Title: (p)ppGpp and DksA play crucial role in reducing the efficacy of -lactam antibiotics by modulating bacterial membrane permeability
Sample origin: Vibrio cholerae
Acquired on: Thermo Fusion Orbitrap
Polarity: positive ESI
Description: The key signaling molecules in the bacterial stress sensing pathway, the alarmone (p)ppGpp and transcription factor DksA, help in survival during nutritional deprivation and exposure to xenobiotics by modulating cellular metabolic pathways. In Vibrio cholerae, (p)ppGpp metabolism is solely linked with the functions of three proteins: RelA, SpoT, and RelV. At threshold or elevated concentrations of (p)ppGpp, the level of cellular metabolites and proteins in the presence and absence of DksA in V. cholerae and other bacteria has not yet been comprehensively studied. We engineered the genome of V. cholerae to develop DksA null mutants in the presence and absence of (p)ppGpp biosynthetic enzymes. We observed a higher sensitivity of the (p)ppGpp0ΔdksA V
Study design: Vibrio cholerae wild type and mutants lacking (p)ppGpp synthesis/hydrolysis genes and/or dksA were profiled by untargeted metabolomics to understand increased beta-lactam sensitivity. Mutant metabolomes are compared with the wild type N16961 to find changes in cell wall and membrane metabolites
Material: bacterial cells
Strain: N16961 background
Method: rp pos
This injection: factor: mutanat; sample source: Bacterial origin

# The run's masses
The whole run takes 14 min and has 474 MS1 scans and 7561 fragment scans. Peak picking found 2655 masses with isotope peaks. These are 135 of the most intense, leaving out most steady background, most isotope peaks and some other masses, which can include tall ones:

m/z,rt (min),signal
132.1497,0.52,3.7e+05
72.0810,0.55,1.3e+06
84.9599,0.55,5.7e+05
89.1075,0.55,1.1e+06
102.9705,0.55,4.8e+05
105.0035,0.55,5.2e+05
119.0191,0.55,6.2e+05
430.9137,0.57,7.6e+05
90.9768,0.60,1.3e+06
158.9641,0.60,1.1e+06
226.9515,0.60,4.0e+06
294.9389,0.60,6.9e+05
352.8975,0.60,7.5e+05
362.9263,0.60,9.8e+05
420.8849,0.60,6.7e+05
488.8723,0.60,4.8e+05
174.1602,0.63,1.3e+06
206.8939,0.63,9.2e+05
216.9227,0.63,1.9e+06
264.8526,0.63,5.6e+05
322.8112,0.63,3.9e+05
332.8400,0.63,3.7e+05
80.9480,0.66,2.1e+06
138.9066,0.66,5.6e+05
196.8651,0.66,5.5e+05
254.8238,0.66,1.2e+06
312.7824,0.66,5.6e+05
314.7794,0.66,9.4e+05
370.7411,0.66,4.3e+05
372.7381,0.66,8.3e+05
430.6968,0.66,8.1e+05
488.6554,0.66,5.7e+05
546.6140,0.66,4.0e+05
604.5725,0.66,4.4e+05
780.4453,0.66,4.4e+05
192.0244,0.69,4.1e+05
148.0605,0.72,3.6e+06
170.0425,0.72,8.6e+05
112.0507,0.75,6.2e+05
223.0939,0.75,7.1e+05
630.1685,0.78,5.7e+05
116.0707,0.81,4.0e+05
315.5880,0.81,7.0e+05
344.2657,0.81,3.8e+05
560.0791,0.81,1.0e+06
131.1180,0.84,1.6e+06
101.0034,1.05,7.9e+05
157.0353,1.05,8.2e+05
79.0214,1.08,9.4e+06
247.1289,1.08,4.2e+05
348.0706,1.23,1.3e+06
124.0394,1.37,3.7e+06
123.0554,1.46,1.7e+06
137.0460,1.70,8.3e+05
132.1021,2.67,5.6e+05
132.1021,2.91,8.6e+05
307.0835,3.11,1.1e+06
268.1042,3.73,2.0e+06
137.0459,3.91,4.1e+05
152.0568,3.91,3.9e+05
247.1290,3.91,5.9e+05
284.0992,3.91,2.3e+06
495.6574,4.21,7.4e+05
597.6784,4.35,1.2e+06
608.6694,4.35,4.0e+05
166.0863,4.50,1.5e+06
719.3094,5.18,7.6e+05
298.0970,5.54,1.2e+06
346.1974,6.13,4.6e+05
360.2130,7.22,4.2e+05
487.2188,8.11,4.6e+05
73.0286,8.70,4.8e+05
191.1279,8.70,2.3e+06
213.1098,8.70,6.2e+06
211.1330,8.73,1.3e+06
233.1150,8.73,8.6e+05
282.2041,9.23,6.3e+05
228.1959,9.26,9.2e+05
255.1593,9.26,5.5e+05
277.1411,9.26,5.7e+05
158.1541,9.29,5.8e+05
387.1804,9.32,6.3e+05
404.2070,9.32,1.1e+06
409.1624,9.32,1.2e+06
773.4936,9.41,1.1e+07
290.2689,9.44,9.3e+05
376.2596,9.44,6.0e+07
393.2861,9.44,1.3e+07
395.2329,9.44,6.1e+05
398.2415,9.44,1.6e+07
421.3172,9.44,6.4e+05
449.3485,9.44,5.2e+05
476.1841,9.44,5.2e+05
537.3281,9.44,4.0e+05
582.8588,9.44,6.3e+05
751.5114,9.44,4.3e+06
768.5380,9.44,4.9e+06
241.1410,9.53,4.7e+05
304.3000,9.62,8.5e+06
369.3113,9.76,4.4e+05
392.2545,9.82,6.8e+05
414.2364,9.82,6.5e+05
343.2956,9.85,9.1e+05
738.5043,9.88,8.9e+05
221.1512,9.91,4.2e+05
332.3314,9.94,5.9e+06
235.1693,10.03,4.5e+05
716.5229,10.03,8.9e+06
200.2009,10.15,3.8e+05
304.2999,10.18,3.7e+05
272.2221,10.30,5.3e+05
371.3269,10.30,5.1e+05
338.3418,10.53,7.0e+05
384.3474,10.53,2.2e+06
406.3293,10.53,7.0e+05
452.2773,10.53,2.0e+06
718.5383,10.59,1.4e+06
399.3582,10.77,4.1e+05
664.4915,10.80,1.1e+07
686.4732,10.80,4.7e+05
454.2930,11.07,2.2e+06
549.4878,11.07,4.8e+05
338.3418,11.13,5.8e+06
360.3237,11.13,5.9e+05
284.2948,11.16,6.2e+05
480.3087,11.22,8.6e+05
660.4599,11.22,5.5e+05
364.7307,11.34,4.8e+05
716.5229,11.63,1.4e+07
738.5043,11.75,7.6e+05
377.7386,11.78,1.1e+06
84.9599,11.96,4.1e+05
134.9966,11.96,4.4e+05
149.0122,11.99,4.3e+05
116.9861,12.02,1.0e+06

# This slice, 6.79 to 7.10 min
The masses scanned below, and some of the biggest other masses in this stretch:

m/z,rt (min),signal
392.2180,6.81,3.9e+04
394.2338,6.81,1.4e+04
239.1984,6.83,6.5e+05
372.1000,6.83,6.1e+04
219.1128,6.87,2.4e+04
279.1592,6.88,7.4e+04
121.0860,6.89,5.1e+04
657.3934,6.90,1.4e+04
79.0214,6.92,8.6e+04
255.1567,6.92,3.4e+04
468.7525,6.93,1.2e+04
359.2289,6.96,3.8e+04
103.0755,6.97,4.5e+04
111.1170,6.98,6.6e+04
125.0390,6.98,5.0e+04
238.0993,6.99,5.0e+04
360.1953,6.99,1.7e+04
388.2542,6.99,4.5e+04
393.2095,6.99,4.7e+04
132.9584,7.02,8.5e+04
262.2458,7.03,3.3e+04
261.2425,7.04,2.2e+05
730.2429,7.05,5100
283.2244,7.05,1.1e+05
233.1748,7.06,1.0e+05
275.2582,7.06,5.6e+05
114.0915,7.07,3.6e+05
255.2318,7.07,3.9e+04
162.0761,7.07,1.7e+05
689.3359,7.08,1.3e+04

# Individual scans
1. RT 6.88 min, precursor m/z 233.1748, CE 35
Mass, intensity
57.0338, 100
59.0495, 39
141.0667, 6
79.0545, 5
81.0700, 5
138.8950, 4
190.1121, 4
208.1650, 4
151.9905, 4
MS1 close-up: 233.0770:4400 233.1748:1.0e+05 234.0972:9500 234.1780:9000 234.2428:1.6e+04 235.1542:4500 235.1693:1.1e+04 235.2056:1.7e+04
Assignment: Composition C12H25O4+; not identified further.
Assigned peaks: 57.0338 = C3H5O+ loss of C9H20O3 | 59.0495 = C3H7O+ loss of C9H18O3 | 79.0545 = C6H7+ | 81.0700 = C6H9+
Candidates, with the chance of each: C=CCOCC(C)OCC(C)OCC(C)O as [M+H]+: 0.05 | Tetrapropylene glycol, CC(O)COC(C)COC(C)COC(C)CO as [M+H-H2O]+: 0.05 | something else: 0.90

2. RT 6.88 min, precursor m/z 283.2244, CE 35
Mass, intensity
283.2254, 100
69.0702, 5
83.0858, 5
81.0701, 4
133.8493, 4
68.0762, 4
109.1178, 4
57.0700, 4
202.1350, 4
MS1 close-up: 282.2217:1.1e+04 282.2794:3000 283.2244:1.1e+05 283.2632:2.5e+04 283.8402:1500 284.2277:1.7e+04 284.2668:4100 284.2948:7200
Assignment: Ion C15H32NaO3+, likely [M+Na]+ of C15H32O3; structure open. This ion alone may not settle the call.
Assigned peaks: 57.0700 = C4H9+ | 69.0702 = C5H9+ | 81.0701 = C6H9+ | 83.0858 = C6H11+ | 283.2254 = precursor

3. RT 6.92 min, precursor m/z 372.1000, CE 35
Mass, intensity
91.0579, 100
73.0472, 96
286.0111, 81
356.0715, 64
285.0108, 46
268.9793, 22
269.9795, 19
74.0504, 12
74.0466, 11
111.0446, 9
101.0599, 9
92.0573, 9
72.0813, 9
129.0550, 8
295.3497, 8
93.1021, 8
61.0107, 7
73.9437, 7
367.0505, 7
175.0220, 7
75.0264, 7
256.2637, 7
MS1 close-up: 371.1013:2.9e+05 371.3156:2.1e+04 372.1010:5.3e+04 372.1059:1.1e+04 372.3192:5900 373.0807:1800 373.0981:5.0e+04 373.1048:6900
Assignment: Low-mass fragments fit 129.0550 C6H9O3+, 111.0446 C6H7O2+, 101.0599 C5H9O2+, 72.0813 C4H10N+. Formula: undetermined. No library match.

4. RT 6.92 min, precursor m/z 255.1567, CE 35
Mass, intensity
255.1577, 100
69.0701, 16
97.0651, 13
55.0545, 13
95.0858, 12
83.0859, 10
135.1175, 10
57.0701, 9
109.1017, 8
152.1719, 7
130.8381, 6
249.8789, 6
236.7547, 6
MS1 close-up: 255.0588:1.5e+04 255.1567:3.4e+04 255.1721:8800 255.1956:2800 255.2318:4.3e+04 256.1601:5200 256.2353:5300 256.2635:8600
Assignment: Composition C12H24NaO4+; not identified further. This ion alone may not settle the call.
Assigned peaks: 55.0545 = C4H7+ | 57.0701 = C4H9+ loss of C8H15NaO4 | 69.0701 = C5H9+ loss of C7H15NaO4 | 83.0859 = C6H11+ loss of C6H13NaO4 | 95.0858 = C7H11+ | 97.0651 = C6H9O+ | 109.1017 = C8H13+ | 135.1175 = C10H15+ | 255.1577 = precursor

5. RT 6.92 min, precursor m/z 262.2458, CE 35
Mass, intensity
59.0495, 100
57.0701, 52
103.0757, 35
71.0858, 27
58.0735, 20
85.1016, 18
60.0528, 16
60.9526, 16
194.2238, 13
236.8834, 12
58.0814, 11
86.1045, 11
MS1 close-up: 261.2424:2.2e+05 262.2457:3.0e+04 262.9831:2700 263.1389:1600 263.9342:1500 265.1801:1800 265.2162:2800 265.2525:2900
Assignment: Ion C15H33O3+, likely [M+H]+ of C15H32O3; structure open. What was isolated is the M+1 isotope of that ion.

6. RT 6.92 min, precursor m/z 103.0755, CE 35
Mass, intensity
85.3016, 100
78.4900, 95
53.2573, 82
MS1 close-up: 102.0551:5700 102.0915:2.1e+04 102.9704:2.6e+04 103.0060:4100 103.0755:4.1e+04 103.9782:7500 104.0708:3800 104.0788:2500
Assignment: Composition C5H11O2+; not identified further. A better scan would help confirm this. Much of the strong signal is not assigned to this ion.

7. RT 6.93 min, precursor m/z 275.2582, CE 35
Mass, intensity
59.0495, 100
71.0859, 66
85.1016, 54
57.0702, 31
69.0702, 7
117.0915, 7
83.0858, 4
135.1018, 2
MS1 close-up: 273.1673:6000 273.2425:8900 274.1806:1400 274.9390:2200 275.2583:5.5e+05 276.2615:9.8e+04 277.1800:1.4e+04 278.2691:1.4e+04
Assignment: Ion C16H35O3+, likely [M+H]+ of C16H34O3; structure open.
Assigned peaks: 57.0702 = C4H9+ | 59.0495 = C3H7O+ | 69.0702 = C5H9+ | 71.0859 = C5H11+ | 85.1016 = C6H13+ loss of C10H22O3 | 117.0915 = C6H13O2+ loss of C10H22O
Candidates for C16H34O3 [M+H]+, with the chance of each: 1-(1-decoxypropan-2-yloxy)propan-2-ol, CCCCCCCCCCOCC(C)OCC(C)O: 0.11 | CC(C)CCCC(C)CCOCC(C)OCC(C)O (in silico): 0.08 | something else: 0.81

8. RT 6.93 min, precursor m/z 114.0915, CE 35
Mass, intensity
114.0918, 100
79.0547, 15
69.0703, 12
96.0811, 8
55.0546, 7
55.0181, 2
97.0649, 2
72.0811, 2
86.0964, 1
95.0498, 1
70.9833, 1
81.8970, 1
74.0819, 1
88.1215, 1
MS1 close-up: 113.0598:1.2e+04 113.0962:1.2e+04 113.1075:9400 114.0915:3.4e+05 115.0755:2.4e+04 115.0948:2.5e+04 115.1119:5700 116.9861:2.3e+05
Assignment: Composition C6H12NO+; not identified further.
Assigned peaks: 55.0181 = C3H3O+ loss of C3H9N | 55.0546 = C4H7+ loss of C2H5NO | 69.0703 = C5H9+ loss of CH3NO | 72.0811 = C4H10N+ loss of C2H2O | 79.0547 = C6H7+ loss of H2O + NH3 | 86.0964 = C5H12N+ loss of CO | 96.0811 = C6H10N+ loss of H2O | 97.0649 = C6H9O+ loss of NH3 | 114.0918 = precursor

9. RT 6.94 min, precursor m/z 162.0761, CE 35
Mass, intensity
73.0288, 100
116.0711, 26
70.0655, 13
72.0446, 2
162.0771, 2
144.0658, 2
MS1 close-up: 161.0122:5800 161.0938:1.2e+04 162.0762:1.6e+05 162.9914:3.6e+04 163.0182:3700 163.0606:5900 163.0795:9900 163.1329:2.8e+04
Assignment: Composition C6H12NO4+; not identified further.
Assigned peaks: 70.0655 = C4H8N+ loss of C2H4O4 | 73.0288 = C3H5O2+ loss of C3H7NO2 | 116.0711 = C5H10NO2+ loss of CH2O2 | 162.0771 = precursor

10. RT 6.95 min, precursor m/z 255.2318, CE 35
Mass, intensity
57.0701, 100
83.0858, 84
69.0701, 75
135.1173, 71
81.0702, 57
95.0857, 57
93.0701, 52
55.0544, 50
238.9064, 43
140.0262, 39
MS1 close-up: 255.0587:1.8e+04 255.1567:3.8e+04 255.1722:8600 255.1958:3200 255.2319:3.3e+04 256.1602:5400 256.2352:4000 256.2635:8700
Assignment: Composition C16H31O2+; not identified further.
Assigned peaks: 55.0544 = C4H7+ | 57.0701 = C4H9+ loss of C12H22O2 | 69.0701 = C5H9+ loss of C11H22O2 | 81.0702 = C6H9+ loss of C10H22O2 | 83.0858 = C6H11+ loss of C10H20O2 | 93.0701 = C7H9+ | 95.0857 = C7H11+ loss of C9H20O2 | 135.1173 = C10H15+

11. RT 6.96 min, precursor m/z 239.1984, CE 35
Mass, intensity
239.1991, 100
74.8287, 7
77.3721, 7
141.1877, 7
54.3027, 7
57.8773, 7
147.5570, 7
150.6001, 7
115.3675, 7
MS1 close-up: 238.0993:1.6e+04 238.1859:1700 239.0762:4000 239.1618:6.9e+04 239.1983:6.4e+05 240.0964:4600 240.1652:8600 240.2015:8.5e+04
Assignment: Reads as siloxane background ion. A better scan would help confirm this.

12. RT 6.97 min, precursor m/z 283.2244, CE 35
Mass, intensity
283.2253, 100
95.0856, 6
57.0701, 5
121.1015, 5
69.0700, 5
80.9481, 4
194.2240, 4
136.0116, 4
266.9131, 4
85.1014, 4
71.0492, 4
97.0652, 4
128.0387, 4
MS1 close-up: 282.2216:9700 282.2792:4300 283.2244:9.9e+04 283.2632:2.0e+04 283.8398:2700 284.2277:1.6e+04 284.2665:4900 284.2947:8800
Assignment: Ion C15H32NaO3+, likely [M+Na]+ of C15H32O3; structure open. Likely class: Organooxygen compounds. This ion alone may not settle the call.
Assigned peaks: 57.0701 = C4H9+ | 69.0700 = C5H9+ | 71.0492 = C4H7O+ | 85.1014 = C6H13+ loss of C9H19NaO3 | 95.0856 = C7H11+ | 97.0652 = C6H9O+ | 121.1015 = C9H13+ | 283.2253 = precursor

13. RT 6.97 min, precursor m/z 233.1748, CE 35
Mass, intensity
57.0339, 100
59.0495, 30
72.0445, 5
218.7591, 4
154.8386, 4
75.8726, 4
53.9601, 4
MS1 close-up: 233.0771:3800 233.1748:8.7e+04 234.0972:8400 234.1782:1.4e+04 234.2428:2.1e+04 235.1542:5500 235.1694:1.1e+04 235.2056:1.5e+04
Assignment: Composition C12H25O4+; not identified further.
Assigned peaks: 57.0339 = C3H5O+ loss of C9H20O3 | 59.0495 = C3H7O+ loss of C9H18O3
Candidates, with the chance of each: C=CCOCC(C)OCC(C)OCC(C)O as [M+H]+: 0.05 | Tetrapropylene glycol, CC(O)COC(C)COC(C)COC(C)CO as [M+H-H2O]+: 0.05 | something else: 0.90

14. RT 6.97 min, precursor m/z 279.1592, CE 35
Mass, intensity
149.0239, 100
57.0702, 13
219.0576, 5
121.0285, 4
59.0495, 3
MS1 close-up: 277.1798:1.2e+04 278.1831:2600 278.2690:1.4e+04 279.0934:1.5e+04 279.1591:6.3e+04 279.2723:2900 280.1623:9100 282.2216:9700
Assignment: Composition C16H23O4+; not identified further.
Assigned peaks: 57.0702 = C4H9+ | 149.0239 = C8H5O3+ loss of C8H18O

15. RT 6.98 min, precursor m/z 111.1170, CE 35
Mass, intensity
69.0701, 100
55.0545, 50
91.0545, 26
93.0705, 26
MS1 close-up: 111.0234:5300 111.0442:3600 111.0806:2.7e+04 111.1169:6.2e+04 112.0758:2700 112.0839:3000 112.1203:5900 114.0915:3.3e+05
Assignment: Composition C8H15+; not identified further.
Assigned peaks: 55.0545 = C4H7+ loss of C4H8 | 69.0701 = C5H9+ loss of C3H6

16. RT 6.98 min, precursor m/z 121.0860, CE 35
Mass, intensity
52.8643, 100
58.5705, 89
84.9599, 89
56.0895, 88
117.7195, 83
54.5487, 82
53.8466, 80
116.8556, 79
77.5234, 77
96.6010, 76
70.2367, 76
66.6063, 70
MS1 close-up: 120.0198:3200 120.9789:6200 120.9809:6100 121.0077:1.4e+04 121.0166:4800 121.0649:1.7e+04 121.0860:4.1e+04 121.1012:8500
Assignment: Tentative composition C5H13O3+. A better scan would help confirm this. Much of the strong signal is not assigned to this ion. The spectrum may be mixed.

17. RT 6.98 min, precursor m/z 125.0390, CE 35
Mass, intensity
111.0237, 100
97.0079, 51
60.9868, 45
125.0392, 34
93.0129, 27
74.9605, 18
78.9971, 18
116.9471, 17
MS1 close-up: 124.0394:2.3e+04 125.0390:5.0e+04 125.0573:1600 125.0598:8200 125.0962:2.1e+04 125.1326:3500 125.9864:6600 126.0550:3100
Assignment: Reads as aluminium adduct ion (AlC2H10O4+).

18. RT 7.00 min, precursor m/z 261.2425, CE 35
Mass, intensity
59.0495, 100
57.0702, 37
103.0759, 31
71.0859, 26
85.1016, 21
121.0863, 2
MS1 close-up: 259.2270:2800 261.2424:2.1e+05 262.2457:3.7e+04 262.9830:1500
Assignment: Ion C15H33O3+, likely [M+H]+ of C15H32O3; structure open.
Assigned peaks: 57.0702 = C4H9+ | 59.0495 = C3H7O+ | 71.0859 = C5H11+ loss of C10H22O3 | 85.1016 = C6H13+ loss of C9H20O3 | 103.0759 = C5H11O2+ loss of C10H22O
Candidates for C15H32O3 [M+H]+, with the chance of each: 1-[2-(2-methoxyethoxy)ethoxy]decane, CCCCCCCCCCOCCOCCOC: 0.45 | something else: 0.55

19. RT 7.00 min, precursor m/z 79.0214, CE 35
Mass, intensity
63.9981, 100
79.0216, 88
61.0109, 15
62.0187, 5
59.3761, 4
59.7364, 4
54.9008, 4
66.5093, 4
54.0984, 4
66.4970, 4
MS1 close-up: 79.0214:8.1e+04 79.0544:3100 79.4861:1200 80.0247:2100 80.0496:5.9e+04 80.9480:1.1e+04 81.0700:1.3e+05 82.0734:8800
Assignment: Tentative composition C2H7OS+.
Assigned peaks: 61.0109 = C2H5S+ loss of H2O | 79.0216 = precursor
Candidates for C2H6OS [M+H]+, with the chance of each: Dimethyl sulfoxide, C[S+](C)[O-]: 0.07 | 2-Mercaptoethanol, OCCS: 0.05 | something else: 0.88

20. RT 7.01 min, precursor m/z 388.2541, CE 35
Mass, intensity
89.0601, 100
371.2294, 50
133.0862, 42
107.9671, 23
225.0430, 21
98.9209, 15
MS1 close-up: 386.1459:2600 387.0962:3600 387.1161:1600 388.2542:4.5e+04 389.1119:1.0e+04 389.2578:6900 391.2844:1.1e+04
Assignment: [M+NH4]+ of C16H34O9, probably Octaethylene glycol, OCCOCCOCCOCCOCCOCCOCCOCCO.
Assigned peaks: 89.0601 = C4H9O2+ (piece *CCOCCO) | 133.0862 = C6H13O3+ (piece *CCOCCOCCO) | 371.2294 = C16H35O9+ loss of NH3
Candidates for C16H34O9 [M+NH4]+, with the chance of each: Octaethylene glycol, OCCOCCOCCOCCOCCOCCOCCOCCO: 0.88 | something else: 0.12

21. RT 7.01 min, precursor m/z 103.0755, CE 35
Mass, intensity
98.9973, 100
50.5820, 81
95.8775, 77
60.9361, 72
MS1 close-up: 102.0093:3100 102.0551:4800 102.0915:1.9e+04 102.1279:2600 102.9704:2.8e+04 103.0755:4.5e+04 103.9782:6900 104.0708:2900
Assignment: Ion C5H11O2+, likely [M+H]+ of C5H10O2; structure open. Much of the strong signal is not assigned to this ion.

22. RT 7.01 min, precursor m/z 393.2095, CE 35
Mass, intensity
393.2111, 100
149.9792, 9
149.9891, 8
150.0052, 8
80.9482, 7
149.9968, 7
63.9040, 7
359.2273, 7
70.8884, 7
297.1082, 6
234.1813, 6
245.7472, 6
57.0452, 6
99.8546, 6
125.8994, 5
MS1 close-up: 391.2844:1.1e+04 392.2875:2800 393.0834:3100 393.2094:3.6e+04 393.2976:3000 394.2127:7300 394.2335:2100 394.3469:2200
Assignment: Elutes with scan 20, and together they fit one molecule, C16H34O9, as [M+NH4]+ there and [M+Na]+ here. That would make the ion C16H34NaO9+.

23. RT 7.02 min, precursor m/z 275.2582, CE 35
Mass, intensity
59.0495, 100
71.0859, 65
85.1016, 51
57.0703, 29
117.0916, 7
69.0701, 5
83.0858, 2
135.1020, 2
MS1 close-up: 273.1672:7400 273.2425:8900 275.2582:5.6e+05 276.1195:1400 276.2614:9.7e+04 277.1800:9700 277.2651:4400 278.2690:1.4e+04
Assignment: Ion C16H35O3+, likely [M+H]+ of C16H34O3; structure open.
Assigned peaks: 57.0703 = C4H9+ | 59.0495 = C3H7O+ | 69.0701 = C5H9+ | 71.0859 = C5H11+ | 85.1016 = C6H13+ loss of C10H22O3 | 117.0916 = C6H13O2+ loss of C10H22O
Candidates for C16H34O3 [M+H]+, with the chance of each: 1-(1-decoxypropan-2-yloxy)propan-2-ol, CCCCCCCCCCOCC(C)OCC(C)O: 0.11 | CC(C)CCCC(C)CCOCC(C)OCC(C)O (in silico): 0.08 | something else: 0.81

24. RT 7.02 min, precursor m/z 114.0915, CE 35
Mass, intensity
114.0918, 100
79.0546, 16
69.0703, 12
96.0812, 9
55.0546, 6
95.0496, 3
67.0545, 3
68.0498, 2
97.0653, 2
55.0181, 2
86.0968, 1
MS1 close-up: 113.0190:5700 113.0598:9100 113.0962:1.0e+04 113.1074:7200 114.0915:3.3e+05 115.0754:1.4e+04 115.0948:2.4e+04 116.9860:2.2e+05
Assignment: Composition C6H12NO+; not identified further.
Assigned peaks: 55.0181 = C3H3O+ loss of C3H9N | 55.0546 = C4H7+ loss of C2H5NO | 67.0545 = C5H7+ loss of CH5NO | 68.0498 = C4H6N+ loss of C2H6O | 69.0703 = C5H9+ loss of CH3NO | 79.0546 = C6H7+ loss of H2O + NH3 | 86.0968 = C5H12N+ loss of CO | 96.0812 = C6H10N+ loss of H2O | 97.0653 = C6H9O+ loss of NH3 | 114.0918 = precursor

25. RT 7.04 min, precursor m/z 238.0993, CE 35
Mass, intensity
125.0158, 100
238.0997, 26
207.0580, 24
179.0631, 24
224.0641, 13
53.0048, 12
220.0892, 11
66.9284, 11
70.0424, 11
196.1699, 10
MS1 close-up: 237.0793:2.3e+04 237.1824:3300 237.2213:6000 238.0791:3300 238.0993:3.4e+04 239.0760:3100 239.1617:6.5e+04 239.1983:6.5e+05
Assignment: [M+H]+ of C13H16ClNO, probably Ketamine, CNC1(c2ccccc2Cl)CCCCC1=O. Likely class: Benzene and substituted derivatives.
Assigned peaks: 125.0158 = C7H6Cl+ chlorobenzyl | 179.0631 = C11H12Cl+ loss of C2H5NO | 207.0580 = C12H12ClO+ loss of CH5N | 220.0892 = C13H15ClN+ loss of H2O | 238.0997 = precursor
Candidates for C13H16ClNO [M+H]+, with the chance of each: Ketamine, CNC1(c2ccccc2Cl)CCCCC1=O: 0.86 | something else: 0.14

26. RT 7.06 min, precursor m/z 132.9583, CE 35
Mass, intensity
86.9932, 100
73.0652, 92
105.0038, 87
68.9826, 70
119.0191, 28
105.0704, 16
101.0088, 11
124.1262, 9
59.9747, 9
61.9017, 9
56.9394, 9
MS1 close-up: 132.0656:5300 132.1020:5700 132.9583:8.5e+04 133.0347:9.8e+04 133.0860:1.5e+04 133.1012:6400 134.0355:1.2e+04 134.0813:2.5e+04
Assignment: Formula: undetermined. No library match. The spectrum may be mixed.

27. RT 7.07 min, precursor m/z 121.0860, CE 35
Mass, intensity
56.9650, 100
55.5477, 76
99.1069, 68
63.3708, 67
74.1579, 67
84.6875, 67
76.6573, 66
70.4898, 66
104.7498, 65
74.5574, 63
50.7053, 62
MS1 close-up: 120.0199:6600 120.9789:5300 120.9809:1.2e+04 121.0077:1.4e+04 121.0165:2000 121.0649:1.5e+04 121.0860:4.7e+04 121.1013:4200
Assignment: Composition C5H13O3+; not identified further. A better scan would help confirm this. Much of the strong signal is not assigned to this ion. The spectrum may be mixed.

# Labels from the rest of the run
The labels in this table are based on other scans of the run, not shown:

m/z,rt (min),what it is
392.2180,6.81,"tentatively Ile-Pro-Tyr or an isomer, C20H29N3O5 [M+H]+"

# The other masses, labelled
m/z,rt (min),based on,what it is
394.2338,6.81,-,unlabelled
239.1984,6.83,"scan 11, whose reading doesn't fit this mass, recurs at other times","unlabelled (perhaps background, or a peak's tail)"
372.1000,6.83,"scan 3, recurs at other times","unlabelled (perhaps background, or a peak's tail)"
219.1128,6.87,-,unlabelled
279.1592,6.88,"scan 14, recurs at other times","C16H23O4+ (perhaps background, or a peak's tail)"
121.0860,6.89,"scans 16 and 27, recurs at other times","tentatively C5H13O3+ (the spectrum may be mixed) (perhaps background, or a peak's tail)"
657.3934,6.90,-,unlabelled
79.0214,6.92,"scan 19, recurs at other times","tentatively C2H7OS+ (perhaps background, or a peak's tail)"
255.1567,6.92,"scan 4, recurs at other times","probably C12H24NaO4+ (perhaps background, or a peak's tail)"
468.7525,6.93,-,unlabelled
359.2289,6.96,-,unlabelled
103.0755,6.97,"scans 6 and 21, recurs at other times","probably C5H10O2 [M+H]+ (the spectrum may be mixed) (perhaps background, or a peak's tail)"
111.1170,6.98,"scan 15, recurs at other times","C8H15+ (perhaps background, or a peak's tail)"
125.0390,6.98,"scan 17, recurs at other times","probably an aluminium adduct ion (perhaps background, or a peak's tail)"
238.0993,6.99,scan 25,"likely Ketamine, C13H16ClNO [M+H]+"
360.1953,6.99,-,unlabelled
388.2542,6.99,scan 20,"likely Octaethylene glycol, C16H34O9 [M+NH4]+, usually a lab contaminant"
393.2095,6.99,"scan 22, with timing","probably [M+Na]+ of the molecule that gives 388.2542 (likely Octaethylene glycol), usually a lab contaminant"
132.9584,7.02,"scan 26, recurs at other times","unlabelled (perhaps background, or a peak's tail)"
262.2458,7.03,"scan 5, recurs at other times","perhaps an isotope peak of C15H33O3+ (perhaps background, or a peak's tail)"
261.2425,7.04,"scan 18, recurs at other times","probably C15H32O3 [M+H]+ (perhaps background, or a peak's tail)"
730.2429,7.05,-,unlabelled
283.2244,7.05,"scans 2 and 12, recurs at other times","probably C15H32O3 [M+Na]+ (perhaps background, or a peak's tail)"
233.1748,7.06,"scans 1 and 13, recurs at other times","C12H25O4+ (perhaps background, or a peak's tail)"
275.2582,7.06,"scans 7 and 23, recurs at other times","probably C16H34O3 [M+H]+ (perhaps background, or a peak's tail)"
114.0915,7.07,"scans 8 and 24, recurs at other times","C6H12NO+ (perhaps background, or a peak's tail)"
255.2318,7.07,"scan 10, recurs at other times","C16H31O2+ (perhaps background, or a peak's tail)"
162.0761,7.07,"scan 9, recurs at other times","C6H12NO4+ (perhaps background, or a peak's tail)"
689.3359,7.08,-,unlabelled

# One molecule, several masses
- At 6.99 min, 2 masses probably come from one molecule, likely Octaethylene glycol (C16H34O9), usually a lab contaminant: 388.2542 [M+NH4]+ and 393.2095 [M+Na]+.